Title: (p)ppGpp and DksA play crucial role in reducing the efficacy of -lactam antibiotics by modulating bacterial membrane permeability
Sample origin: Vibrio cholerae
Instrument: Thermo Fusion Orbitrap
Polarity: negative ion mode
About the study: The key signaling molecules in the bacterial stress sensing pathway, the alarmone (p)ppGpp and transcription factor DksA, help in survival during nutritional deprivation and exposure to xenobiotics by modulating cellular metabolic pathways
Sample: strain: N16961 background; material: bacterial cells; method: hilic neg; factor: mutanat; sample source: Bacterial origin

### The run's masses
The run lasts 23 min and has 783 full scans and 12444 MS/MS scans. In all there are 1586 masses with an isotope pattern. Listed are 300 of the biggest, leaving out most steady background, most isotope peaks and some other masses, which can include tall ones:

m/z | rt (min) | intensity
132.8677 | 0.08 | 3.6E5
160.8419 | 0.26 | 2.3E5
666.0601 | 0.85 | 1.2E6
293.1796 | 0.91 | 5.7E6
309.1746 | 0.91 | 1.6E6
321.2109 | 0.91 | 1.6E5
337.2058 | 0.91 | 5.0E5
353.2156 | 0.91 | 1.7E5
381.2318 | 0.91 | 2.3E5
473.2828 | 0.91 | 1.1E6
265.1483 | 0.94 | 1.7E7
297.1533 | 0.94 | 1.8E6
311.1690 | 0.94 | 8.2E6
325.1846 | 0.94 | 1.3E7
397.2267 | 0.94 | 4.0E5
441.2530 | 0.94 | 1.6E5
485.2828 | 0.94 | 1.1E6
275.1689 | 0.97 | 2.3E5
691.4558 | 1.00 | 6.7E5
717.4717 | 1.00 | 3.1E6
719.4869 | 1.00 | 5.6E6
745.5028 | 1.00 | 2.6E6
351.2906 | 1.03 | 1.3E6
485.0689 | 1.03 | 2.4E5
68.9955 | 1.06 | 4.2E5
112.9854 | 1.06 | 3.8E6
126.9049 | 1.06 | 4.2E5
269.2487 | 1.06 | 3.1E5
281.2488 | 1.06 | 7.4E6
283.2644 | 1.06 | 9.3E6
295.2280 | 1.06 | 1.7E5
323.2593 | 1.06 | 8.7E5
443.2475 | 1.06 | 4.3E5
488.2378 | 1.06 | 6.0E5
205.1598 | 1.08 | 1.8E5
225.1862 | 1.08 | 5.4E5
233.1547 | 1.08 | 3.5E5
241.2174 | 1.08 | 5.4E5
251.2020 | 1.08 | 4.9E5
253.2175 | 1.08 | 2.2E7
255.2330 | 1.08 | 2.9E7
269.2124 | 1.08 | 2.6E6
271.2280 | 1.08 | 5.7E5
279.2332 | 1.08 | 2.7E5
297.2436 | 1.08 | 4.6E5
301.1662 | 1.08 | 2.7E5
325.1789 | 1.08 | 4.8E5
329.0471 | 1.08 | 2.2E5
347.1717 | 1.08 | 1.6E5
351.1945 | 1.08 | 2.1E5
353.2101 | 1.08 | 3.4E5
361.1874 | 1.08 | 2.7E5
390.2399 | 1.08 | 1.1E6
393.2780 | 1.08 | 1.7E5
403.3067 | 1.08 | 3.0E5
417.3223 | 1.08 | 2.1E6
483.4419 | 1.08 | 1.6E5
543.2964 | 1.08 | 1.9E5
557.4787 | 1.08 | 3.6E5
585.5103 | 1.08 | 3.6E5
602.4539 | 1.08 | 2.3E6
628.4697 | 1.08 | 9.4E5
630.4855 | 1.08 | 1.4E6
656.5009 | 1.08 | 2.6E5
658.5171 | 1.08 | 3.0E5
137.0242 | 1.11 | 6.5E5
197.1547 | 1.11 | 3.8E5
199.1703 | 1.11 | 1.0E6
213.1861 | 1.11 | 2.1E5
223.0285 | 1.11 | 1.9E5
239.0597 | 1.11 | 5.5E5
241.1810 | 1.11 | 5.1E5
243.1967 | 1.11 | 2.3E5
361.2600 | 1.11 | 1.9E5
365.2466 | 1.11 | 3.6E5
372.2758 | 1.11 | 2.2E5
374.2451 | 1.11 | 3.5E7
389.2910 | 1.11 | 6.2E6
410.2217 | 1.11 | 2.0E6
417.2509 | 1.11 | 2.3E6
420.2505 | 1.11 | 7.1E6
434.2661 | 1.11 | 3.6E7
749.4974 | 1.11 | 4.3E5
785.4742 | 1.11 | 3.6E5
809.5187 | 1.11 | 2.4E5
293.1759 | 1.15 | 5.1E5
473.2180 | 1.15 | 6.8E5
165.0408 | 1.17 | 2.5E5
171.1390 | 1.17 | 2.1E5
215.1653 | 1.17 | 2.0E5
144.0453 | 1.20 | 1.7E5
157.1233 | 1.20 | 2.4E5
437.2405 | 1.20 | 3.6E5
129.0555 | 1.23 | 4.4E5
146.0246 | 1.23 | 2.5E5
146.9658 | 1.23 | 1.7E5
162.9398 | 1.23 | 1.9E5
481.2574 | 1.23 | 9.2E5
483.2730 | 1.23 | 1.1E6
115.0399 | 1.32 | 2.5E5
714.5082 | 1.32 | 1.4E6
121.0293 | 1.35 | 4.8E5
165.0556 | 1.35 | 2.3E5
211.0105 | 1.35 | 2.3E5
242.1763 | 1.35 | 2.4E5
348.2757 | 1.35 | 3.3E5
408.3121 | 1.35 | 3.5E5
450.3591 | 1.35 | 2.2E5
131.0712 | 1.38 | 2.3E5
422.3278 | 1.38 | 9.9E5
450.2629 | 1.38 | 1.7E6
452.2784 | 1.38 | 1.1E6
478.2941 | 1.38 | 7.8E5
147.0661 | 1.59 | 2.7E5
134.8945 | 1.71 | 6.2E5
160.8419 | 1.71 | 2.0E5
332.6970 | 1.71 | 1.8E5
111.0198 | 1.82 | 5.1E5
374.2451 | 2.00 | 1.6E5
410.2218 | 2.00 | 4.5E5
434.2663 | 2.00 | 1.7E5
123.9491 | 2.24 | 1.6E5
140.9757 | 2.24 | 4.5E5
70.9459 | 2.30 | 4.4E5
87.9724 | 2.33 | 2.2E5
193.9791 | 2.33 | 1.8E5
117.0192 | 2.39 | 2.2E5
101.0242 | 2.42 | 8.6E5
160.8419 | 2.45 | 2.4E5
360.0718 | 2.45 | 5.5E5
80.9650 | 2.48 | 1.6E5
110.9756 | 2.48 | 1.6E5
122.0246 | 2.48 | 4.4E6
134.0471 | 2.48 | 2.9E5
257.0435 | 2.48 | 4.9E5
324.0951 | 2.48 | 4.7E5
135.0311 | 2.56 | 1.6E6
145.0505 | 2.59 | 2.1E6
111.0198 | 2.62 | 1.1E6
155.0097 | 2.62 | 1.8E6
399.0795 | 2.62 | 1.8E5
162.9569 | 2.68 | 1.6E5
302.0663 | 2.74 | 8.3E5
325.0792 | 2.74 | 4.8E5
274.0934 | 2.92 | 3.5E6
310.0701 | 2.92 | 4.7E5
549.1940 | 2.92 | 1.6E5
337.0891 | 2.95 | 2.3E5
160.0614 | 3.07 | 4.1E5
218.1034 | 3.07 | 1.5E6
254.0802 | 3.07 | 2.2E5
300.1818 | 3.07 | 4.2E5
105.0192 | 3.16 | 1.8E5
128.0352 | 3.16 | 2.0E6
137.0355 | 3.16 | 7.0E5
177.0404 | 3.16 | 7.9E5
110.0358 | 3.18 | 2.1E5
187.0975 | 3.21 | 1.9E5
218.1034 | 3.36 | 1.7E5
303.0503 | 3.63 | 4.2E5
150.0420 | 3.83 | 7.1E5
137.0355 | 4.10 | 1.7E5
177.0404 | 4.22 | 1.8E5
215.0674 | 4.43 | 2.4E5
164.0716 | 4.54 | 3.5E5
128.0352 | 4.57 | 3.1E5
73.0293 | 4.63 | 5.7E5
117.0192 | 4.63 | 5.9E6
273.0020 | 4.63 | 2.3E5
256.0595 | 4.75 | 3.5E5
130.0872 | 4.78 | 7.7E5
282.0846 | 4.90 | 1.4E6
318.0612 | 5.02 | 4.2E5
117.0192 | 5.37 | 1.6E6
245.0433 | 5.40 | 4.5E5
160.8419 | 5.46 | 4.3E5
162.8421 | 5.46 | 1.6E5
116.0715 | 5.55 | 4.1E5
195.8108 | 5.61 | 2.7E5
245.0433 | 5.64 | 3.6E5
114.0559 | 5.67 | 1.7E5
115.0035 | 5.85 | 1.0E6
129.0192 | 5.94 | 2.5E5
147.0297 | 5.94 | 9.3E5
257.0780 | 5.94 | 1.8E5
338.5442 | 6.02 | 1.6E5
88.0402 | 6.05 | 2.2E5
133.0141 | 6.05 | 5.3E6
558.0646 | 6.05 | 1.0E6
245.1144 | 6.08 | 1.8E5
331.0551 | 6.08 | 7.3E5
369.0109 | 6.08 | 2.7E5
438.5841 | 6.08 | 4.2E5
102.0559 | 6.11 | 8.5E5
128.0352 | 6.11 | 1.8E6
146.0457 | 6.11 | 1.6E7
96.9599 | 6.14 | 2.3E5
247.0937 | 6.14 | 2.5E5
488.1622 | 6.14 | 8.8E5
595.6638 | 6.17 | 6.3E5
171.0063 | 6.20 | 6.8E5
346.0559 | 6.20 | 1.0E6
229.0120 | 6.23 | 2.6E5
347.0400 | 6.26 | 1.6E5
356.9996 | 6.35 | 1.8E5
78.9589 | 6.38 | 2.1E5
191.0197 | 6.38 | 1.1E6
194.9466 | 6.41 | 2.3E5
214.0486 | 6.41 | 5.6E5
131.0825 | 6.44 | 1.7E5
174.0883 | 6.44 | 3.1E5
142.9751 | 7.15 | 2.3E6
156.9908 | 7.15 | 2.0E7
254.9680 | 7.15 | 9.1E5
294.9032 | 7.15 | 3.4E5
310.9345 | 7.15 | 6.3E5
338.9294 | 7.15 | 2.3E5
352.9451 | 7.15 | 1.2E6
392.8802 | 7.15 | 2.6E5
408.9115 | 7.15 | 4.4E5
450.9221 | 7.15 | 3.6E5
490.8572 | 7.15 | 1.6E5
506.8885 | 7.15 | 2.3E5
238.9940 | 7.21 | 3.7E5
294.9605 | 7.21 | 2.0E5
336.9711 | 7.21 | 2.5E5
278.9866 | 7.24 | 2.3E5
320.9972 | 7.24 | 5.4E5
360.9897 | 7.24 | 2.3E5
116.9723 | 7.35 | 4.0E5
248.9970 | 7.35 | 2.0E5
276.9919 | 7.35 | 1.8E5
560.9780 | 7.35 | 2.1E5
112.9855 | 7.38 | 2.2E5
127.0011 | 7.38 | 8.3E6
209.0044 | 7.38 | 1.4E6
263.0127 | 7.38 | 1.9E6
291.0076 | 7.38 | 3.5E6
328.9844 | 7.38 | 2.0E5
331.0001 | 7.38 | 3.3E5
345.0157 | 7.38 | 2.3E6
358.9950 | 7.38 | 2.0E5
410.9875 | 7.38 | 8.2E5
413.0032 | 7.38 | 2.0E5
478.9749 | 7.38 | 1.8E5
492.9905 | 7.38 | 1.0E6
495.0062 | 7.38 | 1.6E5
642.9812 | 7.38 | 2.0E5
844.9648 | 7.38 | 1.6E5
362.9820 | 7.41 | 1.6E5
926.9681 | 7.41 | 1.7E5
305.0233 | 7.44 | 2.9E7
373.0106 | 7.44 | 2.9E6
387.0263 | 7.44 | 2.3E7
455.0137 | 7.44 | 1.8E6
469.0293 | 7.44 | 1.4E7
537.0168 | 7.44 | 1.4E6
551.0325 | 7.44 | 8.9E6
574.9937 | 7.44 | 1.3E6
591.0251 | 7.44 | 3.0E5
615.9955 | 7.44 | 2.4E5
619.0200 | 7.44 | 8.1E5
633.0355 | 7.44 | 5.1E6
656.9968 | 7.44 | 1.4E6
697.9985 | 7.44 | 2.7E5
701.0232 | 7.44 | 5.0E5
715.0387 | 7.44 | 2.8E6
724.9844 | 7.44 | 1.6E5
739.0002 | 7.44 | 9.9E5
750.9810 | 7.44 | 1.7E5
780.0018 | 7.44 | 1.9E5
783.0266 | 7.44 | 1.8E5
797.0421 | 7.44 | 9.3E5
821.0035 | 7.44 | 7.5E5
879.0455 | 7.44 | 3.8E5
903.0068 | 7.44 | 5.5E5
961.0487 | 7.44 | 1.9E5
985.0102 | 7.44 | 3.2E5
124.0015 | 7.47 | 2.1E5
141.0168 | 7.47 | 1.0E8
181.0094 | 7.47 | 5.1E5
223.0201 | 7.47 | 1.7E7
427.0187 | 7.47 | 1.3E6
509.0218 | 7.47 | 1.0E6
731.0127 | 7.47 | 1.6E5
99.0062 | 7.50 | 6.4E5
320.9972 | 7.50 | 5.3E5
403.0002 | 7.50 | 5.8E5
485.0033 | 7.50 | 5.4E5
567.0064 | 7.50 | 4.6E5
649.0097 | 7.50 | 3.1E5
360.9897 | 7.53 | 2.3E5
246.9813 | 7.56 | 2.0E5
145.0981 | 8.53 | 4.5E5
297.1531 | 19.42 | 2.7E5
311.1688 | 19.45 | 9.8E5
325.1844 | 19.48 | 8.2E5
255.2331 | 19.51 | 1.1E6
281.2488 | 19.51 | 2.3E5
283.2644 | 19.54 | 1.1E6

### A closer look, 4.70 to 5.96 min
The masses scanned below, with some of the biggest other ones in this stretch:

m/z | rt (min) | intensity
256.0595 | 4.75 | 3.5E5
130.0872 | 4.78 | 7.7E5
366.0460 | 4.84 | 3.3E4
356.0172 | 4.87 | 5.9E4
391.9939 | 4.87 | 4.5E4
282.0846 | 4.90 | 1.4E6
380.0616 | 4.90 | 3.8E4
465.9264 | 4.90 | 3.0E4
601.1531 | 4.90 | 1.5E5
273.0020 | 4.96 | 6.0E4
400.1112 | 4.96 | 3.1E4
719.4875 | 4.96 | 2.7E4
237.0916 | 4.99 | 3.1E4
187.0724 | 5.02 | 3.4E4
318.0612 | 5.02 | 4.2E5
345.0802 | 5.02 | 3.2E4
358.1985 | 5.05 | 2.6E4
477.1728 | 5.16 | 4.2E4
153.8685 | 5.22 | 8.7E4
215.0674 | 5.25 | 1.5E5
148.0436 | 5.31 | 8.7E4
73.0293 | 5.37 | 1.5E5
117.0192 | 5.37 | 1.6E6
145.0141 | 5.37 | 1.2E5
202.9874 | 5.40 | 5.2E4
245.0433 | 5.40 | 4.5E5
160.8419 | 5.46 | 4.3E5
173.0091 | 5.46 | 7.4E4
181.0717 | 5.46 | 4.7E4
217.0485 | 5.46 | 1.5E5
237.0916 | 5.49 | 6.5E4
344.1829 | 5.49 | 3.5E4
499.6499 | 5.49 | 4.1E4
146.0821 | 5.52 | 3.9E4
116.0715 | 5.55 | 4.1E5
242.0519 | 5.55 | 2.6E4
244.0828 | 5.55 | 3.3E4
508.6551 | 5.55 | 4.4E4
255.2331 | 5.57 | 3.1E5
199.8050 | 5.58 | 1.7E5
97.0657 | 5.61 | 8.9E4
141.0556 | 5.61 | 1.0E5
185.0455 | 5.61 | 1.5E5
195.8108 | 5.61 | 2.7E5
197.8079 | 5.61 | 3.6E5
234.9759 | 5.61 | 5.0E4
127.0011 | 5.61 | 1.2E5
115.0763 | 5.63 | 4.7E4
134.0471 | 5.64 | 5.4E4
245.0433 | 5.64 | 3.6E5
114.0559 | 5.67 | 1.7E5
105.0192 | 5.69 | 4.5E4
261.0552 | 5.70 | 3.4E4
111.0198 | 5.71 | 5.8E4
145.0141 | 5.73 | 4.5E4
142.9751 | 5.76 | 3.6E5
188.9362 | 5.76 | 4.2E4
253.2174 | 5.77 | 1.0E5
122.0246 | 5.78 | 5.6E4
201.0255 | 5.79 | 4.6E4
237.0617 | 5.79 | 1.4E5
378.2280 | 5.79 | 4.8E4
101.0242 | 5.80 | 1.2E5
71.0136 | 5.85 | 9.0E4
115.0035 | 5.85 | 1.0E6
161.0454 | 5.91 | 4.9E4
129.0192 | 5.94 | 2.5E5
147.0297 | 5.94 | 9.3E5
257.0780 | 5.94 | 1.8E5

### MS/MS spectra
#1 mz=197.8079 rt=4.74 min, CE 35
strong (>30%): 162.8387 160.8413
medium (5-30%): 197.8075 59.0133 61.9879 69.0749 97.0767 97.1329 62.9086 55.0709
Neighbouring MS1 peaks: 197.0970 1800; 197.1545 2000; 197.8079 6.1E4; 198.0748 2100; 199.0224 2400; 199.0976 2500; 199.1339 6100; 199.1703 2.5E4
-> Likely inorganic or metal-containing ion. Estimated probability 0.80.

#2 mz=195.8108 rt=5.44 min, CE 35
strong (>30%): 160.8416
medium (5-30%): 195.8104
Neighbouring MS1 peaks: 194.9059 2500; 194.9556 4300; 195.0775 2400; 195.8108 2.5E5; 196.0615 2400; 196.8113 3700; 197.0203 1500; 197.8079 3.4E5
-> Likely inorganic or metal-containing ion. A better scan would help confirm this. Estimated probability 0.78.

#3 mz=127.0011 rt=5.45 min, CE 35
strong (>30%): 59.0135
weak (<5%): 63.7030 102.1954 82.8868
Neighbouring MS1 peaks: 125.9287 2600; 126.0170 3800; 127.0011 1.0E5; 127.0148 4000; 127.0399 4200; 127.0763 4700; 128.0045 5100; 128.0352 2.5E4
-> Tentative composition C3H4NaO4-. Another ion of the same compound would help confirm this. Estimated probability 0.61.
Annotated peaks: 59.0135 = C2H3O2- loss of CHNaO2

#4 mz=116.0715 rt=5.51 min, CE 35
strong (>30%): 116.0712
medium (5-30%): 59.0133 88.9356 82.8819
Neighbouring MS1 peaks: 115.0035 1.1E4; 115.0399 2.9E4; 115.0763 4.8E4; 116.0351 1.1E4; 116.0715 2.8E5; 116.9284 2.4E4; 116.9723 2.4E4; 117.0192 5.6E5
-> Tentative composition C5H10NO2-. Estimated probability 0.64.
Annotated peaks: 116.0712 = precursor | 59.0133 = C2H3O2- loss of C3H7N

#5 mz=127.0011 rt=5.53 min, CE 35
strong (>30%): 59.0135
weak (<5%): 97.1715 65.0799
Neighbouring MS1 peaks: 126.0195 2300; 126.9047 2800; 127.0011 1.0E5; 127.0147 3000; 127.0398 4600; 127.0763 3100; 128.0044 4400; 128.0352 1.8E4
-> Tentative composition C3H4NaO4-. Another ion of the same compound would help confirm this. Estimated probability 0.76.
Annotated peaks: 59.0135 = C2H3O2- loss of CHNaO2

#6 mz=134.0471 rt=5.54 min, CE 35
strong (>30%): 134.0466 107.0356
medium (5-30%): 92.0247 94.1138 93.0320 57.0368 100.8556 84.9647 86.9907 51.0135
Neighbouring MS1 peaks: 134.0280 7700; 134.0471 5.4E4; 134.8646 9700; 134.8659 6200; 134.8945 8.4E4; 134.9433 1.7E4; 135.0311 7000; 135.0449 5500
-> Tentatively Adenine, Nc1nc[nH]c2ncnc1-2 (C5H5N5, [M-H]-).

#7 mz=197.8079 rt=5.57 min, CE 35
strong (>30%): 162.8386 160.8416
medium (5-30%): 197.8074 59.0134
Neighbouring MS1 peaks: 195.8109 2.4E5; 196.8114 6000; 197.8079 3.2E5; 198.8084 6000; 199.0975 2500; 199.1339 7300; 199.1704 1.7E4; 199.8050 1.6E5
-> Likely inorganic or metal-containing ion. Estimated probability 0.80.

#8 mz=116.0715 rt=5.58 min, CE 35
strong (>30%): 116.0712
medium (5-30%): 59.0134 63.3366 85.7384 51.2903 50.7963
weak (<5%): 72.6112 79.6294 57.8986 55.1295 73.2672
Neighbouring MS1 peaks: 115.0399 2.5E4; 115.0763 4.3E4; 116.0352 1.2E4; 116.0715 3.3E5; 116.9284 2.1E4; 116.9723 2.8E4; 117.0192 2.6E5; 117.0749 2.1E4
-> Ion formula C5H10NO2-; adduct and structure open. A better scan would help confirm this.

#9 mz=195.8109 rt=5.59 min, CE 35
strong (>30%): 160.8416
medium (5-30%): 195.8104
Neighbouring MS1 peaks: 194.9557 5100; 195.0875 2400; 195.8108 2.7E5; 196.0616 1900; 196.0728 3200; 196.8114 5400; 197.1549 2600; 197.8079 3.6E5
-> Likely inorganic or metal-containing ion. Estimated probability 0.65.

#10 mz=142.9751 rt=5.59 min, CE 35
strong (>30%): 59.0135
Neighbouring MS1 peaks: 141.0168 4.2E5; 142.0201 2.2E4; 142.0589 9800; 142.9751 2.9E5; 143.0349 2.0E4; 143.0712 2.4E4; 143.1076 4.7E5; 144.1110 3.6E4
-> Tentative composition C2H4ClO5-. Another ion of the same compound would help confirm this. Estimated probability 0.81. The spectrum may be mixed.

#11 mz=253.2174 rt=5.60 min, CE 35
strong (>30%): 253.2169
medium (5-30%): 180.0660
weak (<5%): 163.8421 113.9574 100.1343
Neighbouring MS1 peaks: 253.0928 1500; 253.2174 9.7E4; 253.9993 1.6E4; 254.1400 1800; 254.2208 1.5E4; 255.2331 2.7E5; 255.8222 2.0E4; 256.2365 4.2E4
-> Tentative composition C16H29O2-.

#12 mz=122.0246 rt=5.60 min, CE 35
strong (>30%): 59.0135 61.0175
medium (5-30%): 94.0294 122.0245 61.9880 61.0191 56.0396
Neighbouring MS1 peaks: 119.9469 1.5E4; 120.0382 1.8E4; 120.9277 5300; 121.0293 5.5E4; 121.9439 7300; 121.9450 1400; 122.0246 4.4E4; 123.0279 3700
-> Tentative composition C6H4NO2-.

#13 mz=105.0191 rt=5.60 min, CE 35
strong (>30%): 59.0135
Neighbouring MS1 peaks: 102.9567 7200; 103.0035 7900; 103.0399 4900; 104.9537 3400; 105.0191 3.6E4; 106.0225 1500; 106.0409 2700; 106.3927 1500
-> Ion formula C3H5O4-; adduct and structure open. A better scan would help confirm this. Estimated probability 0.98.
Annotated peaks: 59.0135 = C2H3O2- loss of CH2O2

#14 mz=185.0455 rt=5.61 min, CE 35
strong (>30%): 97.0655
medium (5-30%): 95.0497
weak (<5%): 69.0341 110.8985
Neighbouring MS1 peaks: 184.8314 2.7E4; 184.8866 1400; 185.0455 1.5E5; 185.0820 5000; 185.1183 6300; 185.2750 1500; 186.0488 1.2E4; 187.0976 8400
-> C8H9O5-; most likely C8H10O5 as [M-H]-. No structure assigned. Estimated probability 0.97.
Possible structures for C8H10O5 [M-H]- (probability): 3-(2-hydroxy-4-methyl-5-oxo-2H-furan-3-yl)propanoic acid, CC1=C(CCC(=O)O)C(O)OC1=O 0.10 | not listed 0.90
Annotated peaks: 97.0655 = C6H9O- loss of C2O4 | 95.0497 = C6H7O- loss of C2H2O4 | 69.0341 = C4H5O-

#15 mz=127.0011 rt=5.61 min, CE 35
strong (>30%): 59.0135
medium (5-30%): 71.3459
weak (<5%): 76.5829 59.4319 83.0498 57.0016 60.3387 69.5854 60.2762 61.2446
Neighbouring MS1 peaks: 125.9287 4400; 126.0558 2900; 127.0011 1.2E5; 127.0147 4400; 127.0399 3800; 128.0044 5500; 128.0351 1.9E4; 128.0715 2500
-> Tentative composition C3H4NaO4-. Another ion of the same compound would help confirm this. Estimated probability 0.70.
Annotated peaks: 59.0135 = C2H3O2- loss of CHNaO2

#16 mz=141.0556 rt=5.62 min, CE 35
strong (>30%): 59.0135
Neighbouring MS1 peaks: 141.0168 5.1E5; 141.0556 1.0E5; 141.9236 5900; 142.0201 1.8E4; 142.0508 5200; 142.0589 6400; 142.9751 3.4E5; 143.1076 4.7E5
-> C7H9O3-; most likely C7H10O3 as [M-H]-. No structure assigned. A better scan would help confirm this. Estimated probability 0.70. The spectrum may be mixed.
Possible structures for C7H10O3 [M-H]- (probability): 2-(3-oxocyclopentyl)acetic acid, O=C(O)CC1CCC(=O)C1 0.19 | not listed 0.81
Annotated peaks: 59.0135 = C2H3O2- loss of C5H6O

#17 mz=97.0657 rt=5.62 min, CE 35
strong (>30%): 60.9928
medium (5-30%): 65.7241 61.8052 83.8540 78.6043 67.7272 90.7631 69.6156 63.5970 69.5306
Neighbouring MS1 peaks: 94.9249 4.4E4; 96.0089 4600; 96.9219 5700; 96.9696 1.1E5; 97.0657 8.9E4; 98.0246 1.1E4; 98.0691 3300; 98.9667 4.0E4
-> Comes out with scan 14, whose fragments include this mass, so it may be a piece formed before the scan. From this scan alone: Tentative composition C6H9O-. May be an in-source fragment. Much of the strong signal is not assigned to this ion. The spectrum may be mixed.

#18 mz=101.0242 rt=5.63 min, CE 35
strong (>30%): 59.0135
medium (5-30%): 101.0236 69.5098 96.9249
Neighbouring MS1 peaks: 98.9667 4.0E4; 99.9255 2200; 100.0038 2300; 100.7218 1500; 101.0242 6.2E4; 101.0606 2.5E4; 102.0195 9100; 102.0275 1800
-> C4H5O3-; most likely C4H6O3 as [M-H]-. No structure assigned. A better scan would help confirm this. Estimated probability 0.82.
Possible structures for C4H6O3 [M-H]- (probability): 3,3-dihydroxycyclobutan-1-one, O=C1CC(O)(O)C1 0.08 | Acetic anhydride, CC(=O)OC(C)=O 0.05 | 4-methylideneoxetane-2,2-diol, C=C1CC(O)(O)O1 0.05 | not listed 0.82
Annotated peaks: 101.0236 = precursor | 59.0135 = C2H3O2- loss of C2H2O

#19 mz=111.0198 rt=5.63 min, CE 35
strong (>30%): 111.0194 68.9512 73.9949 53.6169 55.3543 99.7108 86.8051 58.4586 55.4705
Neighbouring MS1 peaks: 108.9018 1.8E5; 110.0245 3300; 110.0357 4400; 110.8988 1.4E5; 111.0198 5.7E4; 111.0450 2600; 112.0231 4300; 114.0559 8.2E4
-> Tentative composition C4H3N2O2-. A better scan would help confirm this. Much of the strong signal is not assigned to this ion. The spectrum may be mixed.

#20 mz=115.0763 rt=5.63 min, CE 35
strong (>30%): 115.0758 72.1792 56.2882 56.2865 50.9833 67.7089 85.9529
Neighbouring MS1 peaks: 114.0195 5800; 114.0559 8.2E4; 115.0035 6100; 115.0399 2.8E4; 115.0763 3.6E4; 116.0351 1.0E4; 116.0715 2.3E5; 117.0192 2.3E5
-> Tentative composition C6H11O2-. A better scan would help confirm this. Much of the strong signal is not assigned to this ion. The spectrum may be mixed.

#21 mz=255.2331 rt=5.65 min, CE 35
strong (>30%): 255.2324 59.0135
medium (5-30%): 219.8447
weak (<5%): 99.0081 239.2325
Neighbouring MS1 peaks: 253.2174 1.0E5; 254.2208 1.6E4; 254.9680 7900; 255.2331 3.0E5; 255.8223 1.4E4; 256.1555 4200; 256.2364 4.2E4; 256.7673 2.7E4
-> Ion formula C16H31O2-; adduct and structure open. A better scan would help confirm this. Estimated probability 0.96.
Possible structures for C16H32O2 [M-H]- (probability): tetradecan-2-yl acetate, CCCCCCCCCCCCC(C)OC(C)=O 0.08 | tetradecan-6-yl acetate, CCCCCCCCC(CCCCC)OC(C)=O 0.06 | tetradecan-7-yl acetate, CCCCCCCC(CCCCCC)OC(C)=O 0.06 | not listed 0.80
Annotated peaks: 255.2324 = precursor | 59.0135 = C2H3O2-

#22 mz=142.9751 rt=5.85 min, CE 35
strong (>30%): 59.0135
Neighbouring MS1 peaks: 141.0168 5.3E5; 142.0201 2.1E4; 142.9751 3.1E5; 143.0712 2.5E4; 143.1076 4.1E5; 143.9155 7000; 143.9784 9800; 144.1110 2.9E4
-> Tentative composition C2H4ClO5-. Another ion of the same compound would help confirm this. Estimated probability 0.63. The spectrum may be mixed.

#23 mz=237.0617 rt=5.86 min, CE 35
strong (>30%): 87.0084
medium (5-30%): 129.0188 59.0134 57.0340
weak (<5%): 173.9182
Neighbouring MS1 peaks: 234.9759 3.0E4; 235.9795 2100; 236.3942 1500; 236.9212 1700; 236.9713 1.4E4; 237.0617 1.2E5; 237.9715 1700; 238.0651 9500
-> Tentatively O=C(O)C(=O)CC(O)C(O)C(O)C(O)CO (C8H14O8, [M-H]-). Estimated probability 0.51.
Possible structures for C8H14O8 [M-H]- (probability): O=C(O)C(=O)CC(O)C(O)C(O)C(O)CO 0.51 | 3-Deoxy-manno-oct-2-ulosonic acid, O=C(O)C1(O)CC(O)C(O)C(C(O)CO)O1 0.26 | not listed 0.23
Annotated peaks: 129.0188 = C5H5O4- | 87.0084 = C3H3O3- | 59.0134 = C2H3O2- | 57.0340 = C3H5O-

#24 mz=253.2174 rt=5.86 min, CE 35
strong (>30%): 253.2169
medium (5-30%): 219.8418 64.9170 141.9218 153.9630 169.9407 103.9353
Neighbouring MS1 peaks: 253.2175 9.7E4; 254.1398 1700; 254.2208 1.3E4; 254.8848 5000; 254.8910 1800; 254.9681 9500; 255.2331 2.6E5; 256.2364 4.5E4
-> Tentative composition C16H29O2-.

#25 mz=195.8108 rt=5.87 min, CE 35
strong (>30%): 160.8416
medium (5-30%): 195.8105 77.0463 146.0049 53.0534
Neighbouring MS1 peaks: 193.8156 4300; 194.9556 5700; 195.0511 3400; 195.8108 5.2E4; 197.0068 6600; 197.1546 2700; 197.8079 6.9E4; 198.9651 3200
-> Likely inorganic or metal-containing ion. A better scan would help confirm this. Estimated probability 0.78.

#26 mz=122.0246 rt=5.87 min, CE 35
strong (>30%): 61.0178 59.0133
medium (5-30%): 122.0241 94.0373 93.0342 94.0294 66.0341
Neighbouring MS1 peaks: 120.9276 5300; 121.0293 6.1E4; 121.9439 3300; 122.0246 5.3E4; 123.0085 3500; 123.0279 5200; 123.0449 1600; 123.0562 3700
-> Tentative composition C6H4NO2-. A better scan would help confirm this.

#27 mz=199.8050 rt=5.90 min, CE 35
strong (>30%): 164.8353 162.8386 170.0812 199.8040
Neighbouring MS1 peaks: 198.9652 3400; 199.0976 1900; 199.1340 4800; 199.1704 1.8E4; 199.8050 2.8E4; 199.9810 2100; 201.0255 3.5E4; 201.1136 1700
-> Likely inorganic or metal-containing ion. A better scan would help confirm this. Estimated probability 0.78.

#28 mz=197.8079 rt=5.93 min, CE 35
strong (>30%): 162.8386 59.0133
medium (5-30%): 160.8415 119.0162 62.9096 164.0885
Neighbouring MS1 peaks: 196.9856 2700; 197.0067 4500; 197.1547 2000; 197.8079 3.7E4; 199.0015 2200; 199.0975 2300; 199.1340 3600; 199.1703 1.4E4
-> Likely inorganic or metal-containing ion. Estimated probability 0.80.

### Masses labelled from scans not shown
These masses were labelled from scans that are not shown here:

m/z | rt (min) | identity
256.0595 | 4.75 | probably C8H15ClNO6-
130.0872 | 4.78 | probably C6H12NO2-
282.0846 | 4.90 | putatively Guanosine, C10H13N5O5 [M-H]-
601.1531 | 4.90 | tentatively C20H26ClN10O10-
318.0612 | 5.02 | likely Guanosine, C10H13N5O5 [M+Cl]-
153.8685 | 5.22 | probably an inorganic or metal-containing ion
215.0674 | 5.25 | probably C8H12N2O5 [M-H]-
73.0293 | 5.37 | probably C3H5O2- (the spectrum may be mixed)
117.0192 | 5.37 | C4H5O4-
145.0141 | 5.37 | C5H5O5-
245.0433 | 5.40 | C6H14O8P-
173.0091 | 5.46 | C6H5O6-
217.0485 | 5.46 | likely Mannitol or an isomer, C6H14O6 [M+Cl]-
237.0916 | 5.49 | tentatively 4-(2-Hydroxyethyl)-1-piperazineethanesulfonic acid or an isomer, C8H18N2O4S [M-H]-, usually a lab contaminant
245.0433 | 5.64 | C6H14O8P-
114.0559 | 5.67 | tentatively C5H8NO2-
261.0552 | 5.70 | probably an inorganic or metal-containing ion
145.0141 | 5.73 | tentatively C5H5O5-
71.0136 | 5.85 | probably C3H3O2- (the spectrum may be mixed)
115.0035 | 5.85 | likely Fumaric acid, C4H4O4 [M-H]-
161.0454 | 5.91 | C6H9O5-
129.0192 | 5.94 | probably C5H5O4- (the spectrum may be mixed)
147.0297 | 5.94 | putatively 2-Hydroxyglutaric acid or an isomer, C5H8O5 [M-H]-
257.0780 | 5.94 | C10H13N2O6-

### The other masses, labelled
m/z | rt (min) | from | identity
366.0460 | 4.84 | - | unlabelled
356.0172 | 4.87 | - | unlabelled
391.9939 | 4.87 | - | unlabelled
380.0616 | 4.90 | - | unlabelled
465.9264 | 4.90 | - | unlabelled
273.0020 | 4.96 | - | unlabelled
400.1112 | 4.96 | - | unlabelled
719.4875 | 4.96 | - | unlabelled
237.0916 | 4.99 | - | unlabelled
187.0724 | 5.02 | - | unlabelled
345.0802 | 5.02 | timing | probably [M+NO3]- of the molecule that gives 318.0612 (likely Guanosine)
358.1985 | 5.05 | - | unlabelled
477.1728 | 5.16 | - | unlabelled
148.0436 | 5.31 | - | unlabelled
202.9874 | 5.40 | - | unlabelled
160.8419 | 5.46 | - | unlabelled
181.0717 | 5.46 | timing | probably [M-H]- of the molecule that gives 217.0485 (likely Mannitol or an isomer)
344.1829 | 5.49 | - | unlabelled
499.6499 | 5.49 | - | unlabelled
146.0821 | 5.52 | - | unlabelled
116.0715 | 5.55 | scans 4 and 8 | tentatively C5H10NO2-
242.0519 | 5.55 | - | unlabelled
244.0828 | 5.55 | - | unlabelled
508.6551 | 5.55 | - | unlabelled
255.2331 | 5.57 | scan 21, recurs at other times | probably C16H31O2- (perhaps background, or a peak's tail)
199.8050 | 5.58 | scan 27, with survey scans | probably an isotope peak of 197.8079
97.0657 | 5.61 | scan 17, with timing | C6H9O-, probably an in-source fragment of the molecule that gives 185.0455 (C8H10O5)
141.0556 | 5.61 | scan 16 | probably C7H10O3 [M-H]- (the spectrum may be mixed)
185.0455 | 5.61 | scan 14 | probably C8H10O5 [M-H]-
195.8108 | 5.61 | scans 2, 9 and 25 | probably an inorganic or metal-containing ion
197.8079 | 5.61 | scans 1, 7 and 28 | probably an inorganic or metal-containing ion
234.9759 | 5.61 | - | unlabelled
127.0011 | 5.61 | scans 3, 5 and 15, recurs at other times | tentatively C3H4NaO4- (perhaps background, or a peak's tail)
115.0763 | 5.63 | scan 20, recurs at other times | tentatively C6H11O2- (the spectrum may be mixed) (perhaps background, or a peak's tail)
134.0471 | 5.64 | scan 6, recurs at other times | tentatively Adenine, C5H5N5 [M-H]- (perhaps background, or a peak's tail)
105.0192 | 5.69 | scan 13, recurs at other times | probably C3H5O4- (perhaps background, or a peak's tail)
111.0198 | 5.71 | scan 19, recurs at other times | tentatively C4H3N2O2- (the spectrum may be mixed) (perhaps background, or a peak's tail)
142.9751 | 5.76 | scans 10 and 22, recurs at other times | tentatively C2H4ClO5- (the spectrum may be mixed) (perhaps background, or a peak's tail)
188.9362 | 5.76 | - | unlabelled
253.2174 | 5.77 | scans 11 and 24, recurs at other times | tentatively C16H29O2- (perhaps background, or a peak's tail)
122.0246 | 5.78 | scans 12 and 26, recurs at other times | tentatively C6H4NO2- (perhaps background, or a peak's tail)
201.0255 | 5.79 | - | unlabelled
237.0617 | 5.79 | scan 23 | tentatively O=C(O)C(=O)CC(O)C(O)C(O)C(O)CO, C8H14O8 [M-H]-
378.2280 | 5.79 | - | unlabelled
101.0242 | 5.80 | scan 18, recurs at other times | probably C4H6O3 [M-H]- (perhaps background, or a peak's tail)

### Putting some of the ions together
- At 5.02 min, 2 masses probably come from one molecule, likely Guanosine (C10H13N5O5): 318.0612 [M+Cl]- and 345.0802 [M+NO3]-.
- At 5.46 min, 2 masses probably come from one molecule, likely Mannitol or an isomer (C6H14O6): 217.0485 [M+Cl]- and 181.0717 [M-H]-.
- At 5.61 min, 2 masses probably come from one molecule, C8H10O5: 185.0455 [M-H]- and 97.0657 fragment.